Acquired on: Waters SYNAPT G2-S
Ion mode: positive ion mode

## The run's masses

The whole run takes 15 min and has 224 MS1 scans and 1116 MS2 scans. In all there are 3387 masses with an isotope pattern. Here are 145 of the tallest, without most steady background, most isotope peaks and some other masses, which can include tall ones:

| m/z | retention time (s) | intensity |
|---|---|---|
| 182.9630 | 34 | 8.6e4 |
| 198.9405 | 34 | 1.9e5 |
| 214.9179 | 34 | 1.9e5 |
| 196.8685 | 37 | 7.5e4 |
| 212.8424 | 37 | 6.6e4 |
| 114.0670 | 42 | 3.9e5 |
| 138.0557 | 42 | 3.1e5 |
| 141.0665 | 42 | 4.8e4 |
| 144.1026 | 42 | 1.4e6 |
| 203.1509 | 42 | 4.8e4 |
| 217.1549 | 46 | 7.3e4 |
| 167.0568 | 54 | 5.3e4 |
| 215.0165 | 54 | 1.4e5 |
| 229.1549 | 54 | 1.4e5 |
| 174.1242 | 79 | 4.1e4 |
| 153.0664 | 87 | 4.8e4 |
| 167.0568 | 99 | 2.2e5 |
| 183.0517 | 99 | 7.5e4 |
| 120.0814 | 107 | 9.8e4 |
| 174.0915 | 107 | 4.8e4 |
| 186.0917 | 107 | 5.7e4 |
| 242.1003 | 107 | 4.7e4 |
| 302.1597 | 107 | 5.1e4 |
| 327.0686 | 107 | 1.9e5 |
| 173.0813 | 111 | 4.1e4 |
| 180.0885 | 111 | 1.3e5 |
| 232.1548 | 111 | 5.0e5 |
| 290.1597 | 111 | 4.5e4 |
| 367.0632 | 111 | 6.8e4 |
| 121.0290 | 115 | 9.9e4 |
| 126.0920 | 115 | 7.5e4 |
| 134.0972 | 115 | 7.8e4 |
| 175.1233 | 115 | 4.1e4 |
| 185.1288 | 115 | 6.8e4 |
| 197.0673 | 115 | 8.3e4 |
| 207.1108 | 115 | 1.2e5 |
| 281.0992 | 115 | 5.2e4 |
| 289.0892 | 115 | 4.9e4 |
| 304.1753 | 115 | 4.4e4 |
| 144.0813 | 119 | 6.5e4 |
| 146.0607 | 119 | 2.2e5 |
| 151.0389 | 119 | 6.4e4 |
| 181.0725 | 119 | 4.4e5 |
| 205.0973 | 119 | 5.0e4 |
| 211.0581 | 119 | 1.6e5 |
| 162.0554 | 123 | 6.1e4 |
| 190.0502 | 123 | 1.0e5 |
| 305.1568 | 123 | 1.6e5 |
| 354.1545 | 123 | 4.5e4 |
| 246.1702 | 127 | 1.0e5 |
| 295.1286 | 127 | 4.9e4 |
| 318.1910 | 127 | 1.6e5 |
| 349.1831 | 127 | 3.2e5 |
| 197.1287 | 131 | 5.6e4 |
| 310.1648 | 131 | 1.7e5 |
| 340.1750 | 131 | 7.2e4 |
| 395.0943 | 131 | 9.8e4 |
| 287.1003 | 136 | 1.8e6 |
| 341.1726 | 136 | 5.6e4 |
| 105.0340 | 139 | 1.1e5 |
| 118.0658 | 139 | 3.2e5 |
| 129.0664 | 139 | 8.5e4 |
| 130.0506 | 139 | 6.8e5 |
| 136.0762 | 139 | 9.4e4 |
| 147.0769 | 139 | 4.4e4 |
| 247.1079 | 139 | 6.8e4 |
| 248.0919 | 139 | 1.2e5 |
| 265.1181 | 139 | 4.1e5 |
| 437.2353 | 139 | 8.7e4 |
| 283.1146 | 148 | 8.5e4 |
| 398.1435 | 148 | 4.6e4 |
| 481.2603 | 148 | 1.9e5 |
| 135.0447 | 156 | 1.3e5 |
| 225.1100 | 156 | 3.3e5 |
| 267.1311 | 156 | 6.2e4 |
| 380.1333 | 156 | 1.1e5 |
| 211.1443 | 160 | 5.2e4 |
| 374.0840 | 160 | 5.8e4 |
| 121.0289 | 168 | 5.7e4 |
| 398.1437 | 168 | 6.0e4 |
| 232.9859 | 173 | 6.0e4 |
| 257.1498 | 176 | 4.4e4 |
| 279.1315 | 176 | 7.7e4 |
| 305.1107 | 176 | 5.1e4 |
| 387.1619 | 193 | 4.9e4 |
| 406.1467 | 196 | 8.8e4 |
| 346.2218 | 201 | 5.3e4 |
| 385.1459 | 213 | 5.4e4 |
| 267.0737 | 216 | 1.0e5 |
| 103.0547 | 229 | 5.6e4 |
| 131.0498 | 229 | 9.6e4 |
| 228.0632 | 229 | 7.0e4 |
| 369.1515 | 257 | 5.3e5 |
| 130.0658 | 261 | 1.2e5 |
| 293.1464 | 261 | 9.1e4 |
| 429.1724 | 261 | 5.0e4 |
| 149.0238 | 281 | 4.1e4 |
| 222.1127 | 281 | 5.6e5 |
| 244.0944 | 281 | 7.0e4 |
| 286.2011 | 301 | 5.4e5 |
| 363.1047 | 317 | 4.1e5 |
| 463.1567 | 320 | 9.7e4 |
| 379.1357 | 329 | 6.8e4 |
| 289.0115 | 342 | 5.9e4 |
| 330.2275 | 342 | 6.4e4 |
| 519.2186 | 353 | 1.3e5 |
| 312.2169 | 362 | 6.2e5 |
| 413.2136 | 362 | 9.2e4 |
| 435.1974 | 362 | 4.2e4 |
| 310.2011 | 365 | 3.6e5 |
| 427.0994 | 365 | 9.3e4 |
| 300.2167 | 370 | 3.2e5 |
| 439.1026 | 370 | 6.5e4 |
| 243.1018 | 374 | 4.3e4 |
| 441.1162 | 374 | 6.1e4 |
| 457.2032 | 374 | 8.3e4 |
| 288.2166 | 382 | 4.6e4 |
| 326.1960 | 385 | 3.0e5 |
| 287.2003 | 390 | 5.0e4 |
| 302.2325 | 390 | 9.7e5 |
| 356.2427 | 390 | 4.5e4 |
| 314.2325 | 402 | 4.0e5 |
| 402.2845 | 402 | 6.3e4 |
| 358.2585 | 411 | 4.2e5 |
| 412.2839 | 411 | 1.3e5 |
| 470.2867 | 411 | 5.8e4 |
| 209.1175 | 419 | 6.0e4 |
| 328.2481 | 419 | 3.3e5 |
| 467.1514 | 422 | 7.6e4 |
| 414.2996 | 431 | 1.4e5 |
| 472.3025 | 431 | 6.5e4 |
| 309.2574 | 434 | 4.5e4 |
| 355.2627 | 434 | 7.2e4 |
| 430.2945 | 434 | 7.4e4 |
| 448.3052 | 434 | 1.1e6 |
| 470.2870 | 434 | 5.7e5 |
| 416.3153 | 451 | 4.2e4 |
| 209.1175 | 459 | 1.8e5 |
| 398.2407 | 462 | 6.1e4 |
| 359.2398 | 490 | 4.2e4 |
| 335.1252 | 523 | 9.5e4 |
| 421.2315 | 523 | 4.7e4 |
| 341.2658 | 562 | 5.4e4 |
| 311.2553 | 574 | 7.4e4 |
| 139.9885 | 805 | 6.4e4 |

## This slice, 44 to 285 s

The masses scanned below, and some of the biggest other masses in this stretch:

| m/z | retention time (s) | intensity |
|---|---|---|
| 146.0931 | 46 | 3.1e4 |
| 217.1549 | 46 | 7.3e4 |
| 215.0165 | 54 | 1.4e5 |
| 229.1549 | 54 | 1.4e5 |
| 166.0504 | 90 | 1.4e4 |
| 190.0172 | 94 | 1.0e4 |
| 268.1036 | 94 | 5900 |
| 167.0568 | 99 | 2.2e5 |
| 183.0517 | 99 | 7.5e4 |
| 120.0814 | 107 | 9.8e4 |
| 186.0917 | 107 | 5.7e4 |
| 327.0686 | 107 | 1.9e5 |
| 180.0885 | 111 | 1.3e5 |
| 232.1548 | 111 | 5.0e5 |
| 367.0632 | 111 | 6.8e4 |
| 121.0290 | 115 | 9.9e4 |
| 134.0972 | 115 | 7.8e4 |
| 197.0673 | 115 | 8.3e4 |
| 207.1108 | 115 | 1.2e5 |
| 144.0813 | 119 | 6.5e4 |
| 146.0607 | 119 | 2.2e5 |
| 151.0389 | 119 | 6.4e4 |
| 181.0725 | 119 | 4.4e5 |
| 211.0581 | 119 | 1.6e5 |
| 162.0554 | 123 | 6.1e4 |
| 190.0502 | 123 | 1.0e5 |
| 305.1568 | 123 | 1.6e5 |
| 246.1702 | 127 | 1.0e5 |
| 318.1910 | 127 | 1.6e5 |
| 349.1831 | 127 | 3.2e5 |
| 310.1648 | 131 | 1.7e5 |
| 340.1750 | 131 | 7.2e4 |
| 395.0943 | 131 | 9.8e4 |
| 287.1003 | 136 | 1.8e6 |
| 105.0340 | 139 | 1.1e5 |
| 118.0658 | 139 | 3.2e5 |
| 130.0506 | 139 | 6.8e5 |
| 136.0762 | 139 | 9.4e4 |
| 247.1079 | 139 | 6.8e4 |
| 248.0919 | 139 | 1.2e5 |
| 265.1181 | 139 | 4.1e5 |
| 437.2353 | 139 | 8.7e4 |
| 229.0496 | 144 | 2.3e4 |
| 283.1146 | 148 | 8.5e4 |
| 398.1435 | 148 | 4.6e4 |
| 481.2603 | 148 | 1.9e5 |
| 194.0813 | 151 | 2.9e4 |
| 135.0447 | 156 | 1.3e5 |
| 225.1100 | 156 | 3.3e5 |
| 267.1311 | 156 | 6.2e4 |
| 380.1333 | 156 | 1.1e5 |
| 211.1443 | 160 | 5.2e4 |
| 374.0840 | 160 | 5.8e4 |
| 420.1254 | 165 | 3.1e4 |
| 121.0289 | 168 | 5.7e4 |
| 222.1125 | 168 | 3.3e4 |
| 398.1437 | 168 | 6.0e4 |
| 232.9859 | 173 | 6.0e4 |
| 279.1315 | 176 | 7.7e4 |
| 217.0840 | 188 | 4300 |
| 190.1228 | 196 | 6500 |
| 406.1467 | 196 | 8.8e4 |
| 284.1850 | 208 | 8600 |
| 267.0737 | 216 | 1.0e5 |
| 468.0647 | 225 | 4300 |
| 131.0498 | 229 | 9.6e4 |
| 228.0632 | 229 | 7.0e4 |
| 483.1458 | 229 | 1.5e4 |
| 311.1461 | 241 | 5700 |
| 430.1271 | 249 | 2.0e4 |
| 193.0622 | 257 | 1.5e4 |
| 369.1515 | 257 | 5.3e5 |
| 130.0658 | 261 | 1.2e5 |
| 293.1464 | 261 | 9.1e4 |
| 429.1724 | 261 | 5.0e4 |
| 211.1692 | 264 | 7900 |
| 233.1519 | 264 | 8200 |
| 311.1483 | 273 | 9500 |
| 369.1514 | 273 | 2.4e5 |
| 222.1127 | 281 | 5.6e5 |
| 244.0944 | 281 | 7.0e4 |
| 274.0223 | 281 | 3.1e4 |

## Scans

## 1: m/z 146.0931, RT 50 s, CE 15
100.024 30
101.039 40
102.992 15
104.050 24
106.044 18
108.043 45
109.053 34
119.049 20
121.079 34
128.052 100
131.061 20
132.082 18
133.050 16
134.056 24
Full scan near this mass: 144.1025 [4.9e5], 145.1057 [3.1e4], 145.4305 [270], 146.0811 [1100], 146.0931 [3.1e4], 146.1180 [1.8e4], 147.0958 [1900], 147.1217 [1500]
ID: Unknown.

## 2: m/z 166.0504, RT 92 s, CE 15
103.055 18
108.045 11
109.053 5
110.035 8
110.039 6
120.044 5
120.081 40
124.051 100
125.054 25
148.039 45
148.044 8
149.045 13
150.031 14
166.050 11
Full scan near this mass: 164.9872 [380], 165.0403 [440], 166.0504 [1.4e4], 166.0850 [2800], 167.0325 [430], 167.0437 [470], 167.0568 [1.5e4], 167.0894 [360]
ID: Ion formula probably C8H8NO3+. A better scan would help confirm this. (p = 0.88).
Fragment ions: 108.045: C6H6NO+ (C2H2O2 lost); 120.044: C7H6NO+ (CH2O2 lost); 148.039: C8H6NO2+ (H2O lost); 166.050: precursor
Chance of each structure for C8H7NO3 [M+H]+: 2-Hydroxy-4H-benzo[1,4]oxazin-3-one, O=C1Nc2ccccc2OC1O 0.15; not listed 0.85

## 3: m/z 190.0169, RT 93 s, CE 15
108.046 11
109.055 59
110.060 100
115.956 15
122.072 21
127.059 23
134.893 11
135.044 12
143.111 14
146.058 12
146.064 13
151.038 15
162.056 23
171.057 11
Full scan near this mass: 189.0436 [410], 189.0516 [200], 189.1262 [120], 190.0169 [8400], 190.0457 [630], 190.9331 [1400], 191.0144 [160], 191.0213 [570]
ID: Ion formula probably C6H8NO4S+. Much of the strong signal is not assigned to this ion.

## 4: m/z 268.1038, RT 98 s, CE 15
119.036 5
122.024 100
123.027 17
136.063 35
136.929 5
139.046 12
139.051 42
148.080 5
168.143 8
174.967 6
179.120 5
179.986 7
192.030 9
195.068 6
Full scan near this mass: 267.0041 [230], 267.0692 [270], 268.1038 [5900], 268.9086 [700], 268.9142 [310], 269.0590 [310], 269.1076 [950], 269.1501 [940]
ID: Ion formula probably C10H14N5O4+. (p = 0.55).
Fragment ions: 119.036: C5H3N4+; 122.024: C6H4NO2+; 139.051: C6H7N2O2+

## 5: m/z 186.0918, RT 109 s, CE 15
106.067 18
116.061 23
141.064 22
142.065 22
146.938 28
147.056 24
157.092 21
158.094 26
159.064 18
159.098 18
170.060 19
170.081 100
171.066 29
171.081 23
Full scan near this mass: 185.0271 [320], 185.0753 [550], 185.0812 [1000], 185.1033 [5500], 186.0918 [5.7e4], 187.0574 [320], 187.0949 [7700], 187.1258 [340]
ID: Not annotated.

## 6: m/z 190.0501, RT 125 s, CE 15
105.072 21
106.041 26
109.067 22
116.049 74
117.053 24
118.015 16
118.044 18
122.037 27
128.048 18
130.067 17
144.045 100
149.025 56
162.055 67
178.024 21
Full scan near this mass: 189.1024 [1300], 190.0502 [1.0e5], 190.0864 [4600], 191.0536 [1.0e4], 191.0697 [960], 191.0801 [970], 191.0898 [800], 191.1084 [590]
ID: Ion formula C10H8NO3+; adduct and structure open. (p = 0.91).
Fragment ions: 116.049: C8H6N+ (C2H2O3 lost); 128.048: C9H6N+ (CH2O3 lost); 144.045: C9H6NO+ (CH2O2 lost); 149.025: C8H5O3+ (C2H3N lost); 162.055: C9H8NO2+ (CO lost)

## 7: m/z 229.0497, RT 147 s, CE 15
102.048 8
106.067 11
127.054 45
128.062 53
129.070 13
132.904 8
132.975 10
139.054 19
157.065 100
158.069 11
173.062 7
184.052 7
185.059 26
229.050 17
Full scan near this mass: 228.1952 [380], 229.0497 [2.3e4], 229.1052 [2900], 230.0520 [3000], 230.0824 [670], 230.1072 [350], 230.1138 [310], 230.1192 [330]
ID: Ion formula C13H9O4+; adduct and structure open. (p = 0.99).
Fragment ions: 127.054: C10H7+; 129.070: C10H9+ (C3O4 lost); 139.054: C11H7+ (C2H2O4 lost); 157.065: C11H9O+ (C2O3 lost); 185.059: C12H9O2+ (CO2 lost); 229.050: precursor
Chance of each structure for C13H8O4 [M+H]+: Urolithin, O=c1oc2cc(O)ccc2c2ccc(O)cc12 0.25; 1,3-dihydroxy-6H-benzo[c]chromen-6-one, O=c1oc2cc(O)cc(O)c2c2ccccc12 0.12; 5-(3-oxo-1H-2-benzofuran-5-yl)furan-2-carbaldehyde, O=Cc1ccc(-c2ccc3c(c2)C(=O)OC3)o1 0.06; not listed 0.57

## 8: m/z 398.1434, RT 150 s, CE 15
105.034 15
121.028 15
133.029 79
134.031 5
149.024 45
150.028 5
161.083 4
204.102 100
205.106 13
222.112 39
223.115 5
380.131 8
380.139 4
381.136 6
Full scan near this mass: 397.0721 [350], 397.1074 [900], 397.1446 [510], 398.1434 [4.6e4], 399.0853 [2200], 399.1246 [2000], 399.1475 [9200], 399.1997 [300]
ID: C18H24NO9+; most likely C18H23NO9 as [M+H]+. No structure assigned. (p = 0.94).
Fragment ions: 105.034: C7H5O+; 121.028: C7H5O2+; 133.029: C8H5O2+; 149.024: C8H5O3+; 204.102: C12H14NO2+; 222.112: C12H16NO3+
Chance of each structure for C18H23NO9 [M+H]+: CCN(CC)C(=O)c1cccc(C(=O)OC2OC(C(=O)O)C(O)C(O)C2O)c1 (in silico) 0.14; not listed 0.86

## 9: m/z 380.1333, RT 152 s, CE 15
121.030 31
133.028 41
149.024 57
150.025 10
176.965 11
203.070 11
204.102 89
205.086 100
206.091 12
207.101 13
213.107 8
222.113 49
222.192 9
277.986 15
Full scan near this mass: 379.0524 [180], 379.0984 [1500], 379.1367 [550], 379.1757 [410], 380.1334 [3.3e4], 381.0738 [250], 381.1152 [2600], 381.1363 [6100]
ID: Ion formula C18H22NO8+; adduct and structure open. Another ion of the same compound would help confirm this. (p = 0.90).
Fragment ions: 121.030: C7H5O2+; 133.028: C8H5O2+; 149.024: C8H5O3+; 176.965: C4HO8+; 203.070: C12H11O3+; 204.102: C12H14NO2+; 205.086: C12H13O3+; 207.101: C12H15O3+; 222.113: C12H16NO3+

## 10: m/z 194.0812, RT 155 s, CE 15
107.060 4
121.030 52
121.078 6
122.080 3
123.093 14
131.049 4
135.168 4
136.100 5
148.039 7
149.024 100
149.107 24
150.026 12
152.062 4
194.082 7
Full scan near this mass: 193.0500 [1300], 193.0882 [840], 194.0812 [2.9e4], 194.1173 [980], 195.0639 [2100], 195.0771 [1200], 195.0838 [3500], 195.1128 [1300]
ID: Ion formula probably C10H12NO3+. (p = 0.88).
Fragment ions: 121.030: C7H5O2+ (C3H7NO lost); 131.049: C9H7O+ (CH5NO2 lost); 148.039: C8H6NO2+ (C2H6O lost); 149.024: C8H5O3+ (C2H7N lost); 194.082: precursor

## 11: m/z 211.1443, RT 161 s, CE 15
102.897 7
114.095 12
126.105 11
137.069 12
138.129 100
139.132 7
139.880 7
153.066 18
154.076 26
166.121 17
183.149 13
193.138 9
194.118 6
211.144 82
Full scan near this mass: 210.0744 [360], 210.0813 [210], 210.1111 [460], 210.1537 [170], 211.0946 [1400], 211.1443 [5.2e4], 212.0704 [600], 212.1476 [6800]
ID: Ion formula C11H19N2O2+; adduct and structure open. (p = 0.98).
Fragment ions: 138.129: C9H16N+ (C2H3NO2 lost); 153.066: C7H9N2O2+ (C4H10 lost); 183.149: C10H19N2O+ (CO lost); 194.118: C11H16NO2+ (NH3 lost); 211.144: precursor

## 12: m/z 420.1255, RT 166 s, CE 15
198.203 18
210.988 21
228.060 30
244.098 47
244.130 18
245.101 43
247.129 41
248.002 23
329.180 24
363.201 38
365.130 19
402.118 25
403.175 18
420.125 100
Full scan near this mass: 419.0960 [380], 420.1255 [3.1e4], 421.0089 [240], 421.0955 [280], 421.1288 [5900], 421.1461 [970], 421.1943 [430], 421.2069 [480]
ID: C18H23NNaO9+; most likely C18H23NO9 as [M+Na]+. No structure assigned. Another ion of the same compound would help confirm this. (p = 0.90).
Fragment ions: 244.098: C14H14NO3+; 244.130: C13H19NNaO2+; 247.129: C13H20NaO3+; 248.002: C5H7NNaO9+; 402.118: C18H21NNaO8+ (H2O lost); 420.125: precursor

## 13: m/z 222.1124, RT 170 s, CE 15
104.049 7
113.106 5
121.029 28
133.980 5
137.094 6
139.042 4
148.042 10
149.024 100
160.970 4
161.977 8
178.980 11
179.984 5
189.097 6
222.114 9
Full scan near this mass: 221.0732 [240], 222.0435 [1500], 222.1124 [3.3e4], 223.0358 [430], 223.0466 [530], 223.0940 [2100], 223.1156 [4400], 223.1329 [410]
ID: Ion formula C12H16NO3+; adduct and structure open. (p = 1.00).
Fragment ions: 104.049: C7H6N+; 121.029: C7H5O2+; 149.024: C8H5O3+ (C4H11N lost); 222.114: precursor

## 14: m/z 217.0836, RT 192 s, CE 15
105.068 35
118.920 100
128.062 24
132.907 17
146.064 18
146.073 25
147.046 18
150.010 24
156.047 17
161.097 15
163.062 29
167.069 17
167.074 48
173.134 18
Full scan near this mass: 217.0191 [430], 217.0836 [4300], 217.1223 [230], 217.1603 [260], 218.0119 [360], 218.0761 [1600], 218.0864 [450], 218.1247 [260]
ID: Unknown.

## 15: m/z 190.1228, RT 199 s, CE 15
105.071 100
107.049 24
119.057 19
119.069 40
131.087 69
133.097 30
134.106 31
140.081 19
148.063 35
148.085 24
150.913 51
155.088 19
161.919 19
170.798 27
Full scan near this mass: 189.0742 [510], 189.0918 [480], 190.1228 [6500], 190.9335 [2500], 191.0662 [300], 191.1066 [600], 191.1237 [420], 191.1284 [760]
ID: Ion formula probably C12H16NO+. Much of the strong signal is not assigned to this ion.

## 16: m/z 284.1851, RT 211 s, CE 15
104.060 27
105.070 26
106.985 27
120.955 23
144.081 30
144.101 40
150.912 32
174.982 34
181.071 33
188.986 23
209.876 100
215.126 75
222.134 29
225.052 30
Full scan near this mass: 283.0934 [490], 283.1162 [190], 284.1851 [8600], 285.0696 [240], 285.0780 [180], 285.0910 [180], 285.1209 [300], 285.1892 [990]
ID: Ion formula probably C15H26NO4+. A better scan would help confirm this. Much of the strong signal is not assigned to this ion.

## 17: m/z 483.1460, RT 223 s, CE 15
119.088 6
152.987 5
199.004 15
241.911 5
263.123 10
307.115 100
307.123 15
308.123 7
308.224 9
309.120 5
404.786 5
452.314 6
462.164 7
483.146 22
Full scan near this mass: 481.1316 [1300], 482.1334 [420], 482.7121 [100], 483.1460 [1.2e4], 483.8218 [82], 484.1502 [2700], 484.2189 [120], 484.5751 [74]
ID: Ion formula probably C20H28NaO12+. A better scan would help confirm this. (p = 0.75).
Fragment ions: 263.123: C13H20NaO4+; 307.115: C14H20NaO6+; 309.120: C12H21O9+; 483.146: precursor

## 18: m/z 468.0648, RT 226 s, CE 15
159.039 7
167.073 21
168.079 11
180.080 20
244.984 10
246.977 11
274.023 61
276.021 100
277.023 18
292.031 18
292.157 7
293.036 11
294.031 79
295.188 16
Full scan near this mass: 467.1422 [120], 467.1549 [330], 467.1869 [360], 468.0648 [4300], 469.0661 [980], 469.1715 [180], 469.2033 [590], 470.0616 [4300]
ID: Neutral losses: C6H8O6 to 292.031.

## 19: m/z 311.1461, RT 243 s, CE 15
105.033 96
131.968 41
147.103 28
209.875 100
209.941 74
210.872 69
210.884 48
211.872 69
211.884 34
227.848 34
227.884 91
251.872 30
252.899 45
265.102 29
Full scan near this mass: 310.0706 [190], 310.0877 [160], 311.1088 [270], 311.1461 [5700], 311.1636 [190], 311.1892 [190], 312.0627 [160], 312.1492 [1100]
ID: Ion formula probably C16H23O6+. A better scan would help confirm this. Much of the strong signal is not assigned to this ion.

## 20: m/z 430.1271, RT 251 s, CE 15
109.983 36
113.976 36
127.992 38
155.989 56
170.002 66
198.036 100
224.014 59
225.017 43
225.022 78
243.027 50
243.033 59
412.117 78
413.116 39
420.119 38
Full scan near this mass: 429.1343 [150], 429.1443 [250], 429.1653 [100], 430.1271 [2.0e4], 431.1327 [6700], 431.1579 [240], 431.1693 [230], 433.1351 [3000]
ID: Neutral losses: H2O to 412.117. Candidate ion formulas, none certain: C17H24N3O8S+, score 0.39.

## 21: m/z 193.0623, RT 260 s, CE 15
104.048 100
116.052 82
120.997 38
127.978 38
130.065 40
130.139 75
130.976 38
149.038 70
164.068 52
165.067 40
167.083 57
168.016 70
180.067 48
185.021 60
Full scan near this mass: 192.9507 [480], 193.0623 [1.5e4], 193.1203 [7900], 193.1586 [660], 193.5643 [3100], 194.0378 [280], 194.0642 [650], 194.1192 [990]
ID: Ion formula probably C12H10NaO+. Another ion of the same compound would help confirm this. Much of the strong signal is not assigned to this ion. The spectrum may be mixed.

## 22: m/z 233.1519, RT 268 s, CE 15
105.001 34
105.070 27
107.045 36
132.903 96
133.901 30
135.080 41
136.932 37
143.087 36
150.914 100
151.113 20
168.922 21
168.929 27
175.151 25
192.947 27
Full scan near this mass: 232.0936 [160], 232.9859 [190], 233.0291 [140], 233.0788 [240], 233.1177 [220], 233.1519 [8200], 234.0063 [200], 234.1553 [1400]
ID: Ion formula probably C15H21O2+. A better scan would help confirm this. Much of the strong signal is not assigned to this ion.

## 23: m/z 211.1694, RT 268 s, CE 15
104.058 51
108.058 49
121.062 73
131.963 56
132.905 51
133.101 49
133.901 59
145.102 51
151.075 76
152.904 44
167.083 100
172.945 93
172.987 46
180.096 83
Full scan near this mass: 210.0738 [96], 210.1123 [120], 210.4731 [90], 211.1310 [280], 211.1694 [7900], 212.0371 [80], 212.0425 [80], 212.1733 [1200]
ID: Ion formula probably C13H23O2+. The call may need more than this one scan. Much of the strong signal is not assigned to this ion.

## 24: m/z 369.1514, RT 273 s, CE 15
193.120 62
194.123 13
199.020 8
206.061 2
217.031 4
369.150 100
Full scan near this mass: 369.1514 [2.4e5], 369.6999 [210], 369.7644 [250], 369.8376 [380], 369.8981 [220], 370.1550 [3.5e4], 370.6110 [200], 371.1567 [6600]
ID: C16H26NaO8+; most likely C16H26O8 as [M+Na]+. No structure assigned. (p = 0.90).
Fragment ions: 193.120: C10H18NaO2+; 199.020: C6H8NaO6+; 217.031: C6H10NaO7+; 369.150: precursor

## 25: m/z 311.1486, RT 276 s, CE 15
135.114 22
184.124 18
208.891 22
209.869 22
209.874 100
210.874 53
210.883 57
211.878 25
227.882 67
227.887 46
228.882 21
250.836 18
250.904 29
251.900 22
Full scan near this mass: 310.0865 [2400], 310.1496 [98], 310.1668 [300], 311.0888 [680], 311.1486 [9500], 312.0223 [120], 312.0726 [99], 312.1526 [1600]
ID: Ion formula C16H23O6+; adduct and structure open. A better scan would help confirm this. Much of the strong signal is not assigned to this ion.

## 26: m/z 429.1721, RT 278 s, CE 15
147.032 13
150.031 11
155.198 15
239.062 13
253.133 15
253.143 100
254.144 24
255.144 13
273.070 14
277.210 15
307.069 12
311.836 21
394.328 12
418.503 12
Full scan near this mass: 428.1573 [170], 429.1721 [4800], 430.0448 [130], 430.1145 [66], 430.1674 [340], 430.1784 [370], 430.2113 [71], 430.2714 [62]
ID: Ion formula C18H30NaO10+; adduct and structure open. A better scan would help confirm this. Much of the strong signal is not assigned to this ion.

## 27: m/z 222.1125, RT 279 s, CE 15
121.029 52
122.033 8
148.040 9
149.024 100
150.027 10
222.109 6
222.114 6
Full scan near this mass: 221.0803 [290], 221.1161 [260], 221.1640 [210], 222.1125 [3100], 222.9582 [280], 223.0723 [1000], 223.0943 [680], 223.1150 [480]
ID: Ion formula C12H16NO3+; adduct and structure open. (p = 1.00).
Fragment ions: 121.029: C7H5O2+; 148.040: C8H6NO2+ (C4H10O lost); 149.024: C8H5O3+ (C4H11N lost); 222.114: precursor

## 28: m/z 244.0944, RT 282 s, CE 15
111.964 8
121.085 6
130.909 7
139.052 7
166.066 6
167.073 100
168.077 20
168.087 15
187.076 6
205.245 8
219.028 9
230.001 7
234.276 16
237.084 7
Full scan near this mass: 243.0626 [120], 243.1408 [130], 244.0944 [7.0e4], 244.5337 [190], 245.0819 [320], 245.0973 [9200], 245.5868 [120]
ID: Ion formula probably C12H15NNaO3+. (p = 0.69).
Fragment ions: 166.066: C12H8N+; 187.076: C12H11O2+

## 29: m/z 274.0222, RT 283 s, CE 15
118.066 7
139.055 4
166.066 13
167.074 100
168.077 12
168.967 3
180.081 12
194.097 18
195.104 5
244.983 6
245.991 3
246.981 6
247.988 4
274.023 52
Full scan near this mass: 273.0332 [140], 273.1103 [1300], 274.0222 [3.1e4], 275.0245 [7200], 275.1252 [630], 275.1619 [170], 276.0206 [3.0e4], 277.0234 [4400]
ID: Ion formula probably C14H13BrN+. (p = 0.82).
Fragment ions: 118.066: C8H8N+; 166.066: C12H8N+; 180.081: C13H10N+ (CH3Br lost); 194.097: C14H12N+ (HBr lost); 274.023: precursor
Chance of each structure for C14H12BrN [M+H]+: 3-(4-bromophenyl)-2-prop-2-enylpyridine, C=CCc1ncccc1-c1ccc(Br)cc1 0.15; 3-bromo-9-ethylcarbazole, CCn1c2ccccc2c2cc(Br)ccc21 0.05; not listed 0.80

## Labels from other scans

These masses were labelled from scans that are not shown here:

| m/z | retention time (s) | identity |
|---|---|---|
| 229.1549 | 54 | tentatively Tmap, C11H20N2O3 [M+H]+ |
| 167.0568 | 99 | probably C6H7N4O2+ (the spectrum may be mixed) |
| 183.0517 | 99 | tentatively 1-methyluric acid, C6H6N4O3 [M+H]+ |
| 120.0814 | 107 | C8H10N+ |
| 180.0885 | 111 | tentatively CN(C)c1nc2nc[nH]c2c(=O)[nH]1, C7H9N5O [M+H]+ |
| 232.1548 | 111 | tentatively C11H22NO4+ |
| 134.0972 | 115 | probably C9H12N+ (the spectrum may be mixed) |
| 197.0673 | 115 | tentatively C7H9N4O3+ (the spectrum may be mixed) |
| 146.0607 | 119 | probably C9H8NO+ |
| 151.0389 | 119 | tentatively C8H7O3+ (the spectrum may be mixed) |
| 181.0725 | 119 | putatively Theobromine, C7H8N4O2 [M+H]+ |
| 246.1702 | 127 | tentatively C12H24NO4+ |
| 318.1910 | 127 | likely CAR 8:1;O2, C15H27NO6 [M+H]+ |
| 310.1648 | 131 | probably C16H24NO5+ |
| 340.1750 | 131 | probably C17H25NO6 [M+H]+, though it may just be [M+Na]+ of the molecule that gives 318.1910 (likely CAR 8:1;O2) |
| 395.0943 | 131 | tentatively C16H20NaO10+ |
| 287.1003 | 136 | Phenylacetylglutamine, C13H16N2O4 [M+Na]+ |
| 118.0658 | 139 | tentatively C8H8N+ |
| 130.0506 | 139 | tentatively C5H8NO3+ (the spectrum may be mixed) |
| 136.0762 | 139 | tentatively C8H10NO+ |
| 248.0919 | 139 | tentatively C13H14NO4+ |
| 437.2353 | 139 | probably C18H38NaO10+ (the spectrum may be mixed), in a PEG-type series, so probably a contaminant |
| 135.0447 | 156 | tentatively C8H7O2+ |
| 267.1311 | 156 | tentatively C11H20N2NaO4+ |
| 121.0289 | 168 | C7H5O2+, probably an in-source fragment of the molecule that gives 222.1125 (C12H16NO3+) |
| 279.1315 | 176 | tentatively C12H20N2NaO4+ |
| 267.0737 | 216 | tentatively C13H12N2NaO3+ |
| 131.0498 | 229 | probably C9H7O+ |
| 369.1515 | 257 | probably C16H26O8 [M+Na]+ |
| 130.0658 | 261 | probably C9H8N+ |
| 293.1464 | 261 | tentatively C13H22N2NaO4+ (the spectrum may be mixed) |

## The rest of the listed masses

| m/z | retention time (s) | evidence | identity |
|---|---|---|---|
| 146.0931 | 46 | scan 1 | unlabelled |
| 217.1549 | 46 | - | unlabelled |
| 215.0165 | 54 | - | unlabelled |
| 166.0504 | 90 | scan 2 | tentatively C8H8NO3+ |
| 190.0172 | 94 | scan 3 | tentatively C6H8NO4S+ (the spectrum may be mixed) |
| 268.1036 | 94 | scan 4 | tentatively C10H14N5O4+ |
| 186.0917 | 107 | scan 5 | unlabelled |
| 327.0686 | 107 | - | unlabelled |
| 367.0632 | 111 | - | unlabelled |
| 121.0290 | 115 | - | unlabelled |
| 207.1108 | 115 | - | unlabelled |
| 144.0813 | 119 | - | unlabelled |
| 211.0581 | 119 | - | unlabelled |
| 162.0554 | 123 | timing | probably an in-source fragment of the molecule that gives 190.0502 (C10H8NO3+) |
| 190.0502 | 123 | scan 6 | C10H8NO3+ |
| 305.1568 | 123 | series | likely a PEG-type polymer or detergent, one of a series with steps of C2H4O |
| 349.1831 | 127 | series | likely a PEG-type polymer or detergent, one of a series with steps of C2H4O |
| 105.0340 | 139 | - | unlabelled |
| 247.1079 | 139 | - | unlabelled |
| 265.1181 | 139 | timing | probably [M+H]+ of the molecule that gives 287.1003 (Phenylacetylglutamine) |
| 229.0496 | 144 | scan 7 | C13H9O4+ |
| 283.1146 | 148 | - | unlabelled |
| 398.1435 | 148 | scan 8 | probably C18H23NO9 [M+H]+ |
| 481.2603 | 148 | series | likely a PEG-type polymer or detergent, one of a series with steps of C2H4O |
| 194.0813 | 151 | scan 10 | tentatively C10H12NO3+ |
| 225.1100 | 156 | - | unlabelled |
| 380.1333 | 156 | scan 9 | probably C18H22NO8+ |
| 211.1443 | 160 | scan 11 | C11H19N2O2+ |
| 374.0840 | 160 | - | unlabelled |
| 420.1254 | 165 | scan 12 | probably C18H23NO9 [M+Na]+ |
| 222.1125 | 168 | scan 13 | C12H16NO3+ |
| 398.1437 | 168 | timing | probably [M+H]+ of the molecule that gives 420.1254 (C18H23NO9) |
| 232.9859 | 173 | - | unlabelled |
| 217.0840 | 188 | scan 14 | unlabelled |
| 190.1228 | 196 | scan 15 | tentatively C12H16NO+ (the spectrum may be mixed) |
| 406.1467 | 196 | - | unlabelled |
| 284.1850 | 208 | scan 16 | tentatively C15H26NO4+ (the spectrum may be mixed) |
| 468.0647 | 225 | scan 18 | unlabelled |
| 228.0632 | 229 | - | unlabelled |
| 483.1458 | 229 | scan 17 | tentatively C20H28NaO12+ |
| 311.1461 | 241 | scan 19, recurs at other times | tentatively C16H23O6+ (the spectrum may be mixed) (perhaps background, or a peak's tail) |
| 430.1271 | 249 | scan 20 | unlabelled |
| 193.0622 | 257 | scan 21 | tentatively C12H10NaO+ (the spectrum may be mixed) |
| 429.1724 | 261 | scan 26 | probably C18H30NaO10+ (the spectrum may be mixed) |
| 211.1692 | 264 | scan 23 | tentatively C13H23O2+ (the spectrum may be mixed) |
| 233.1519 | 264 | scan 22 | tentatively C15H21O2+ (the spectrum may be mixed) |
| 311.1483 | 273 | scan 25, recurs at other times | probably C16H23O6+ (the spectrum may be mixed) (perhaps background, or a peak's tail) |
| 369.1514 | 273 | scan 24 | probably C16H26O8 [M+Na]+ |
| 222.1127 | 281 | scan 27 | C12H16NO3+ |
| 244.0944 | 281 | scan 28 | tentatively C12H15NNaO3+ |
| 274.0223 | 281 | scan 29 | tentatively C14H13BrN+ |

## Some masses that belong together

- At 136 s, 2 masses probably come from one molecule, Phenylacetylglutamine (C13H16N2O4): 287.1003 [M+Na]+ and 265.1181 [M+H]+.
- At 165 s, 2 masses probably come from one molecule, C18H23NO9: 420.1254 [M+Na]+ and 398.1437 [M+H]+.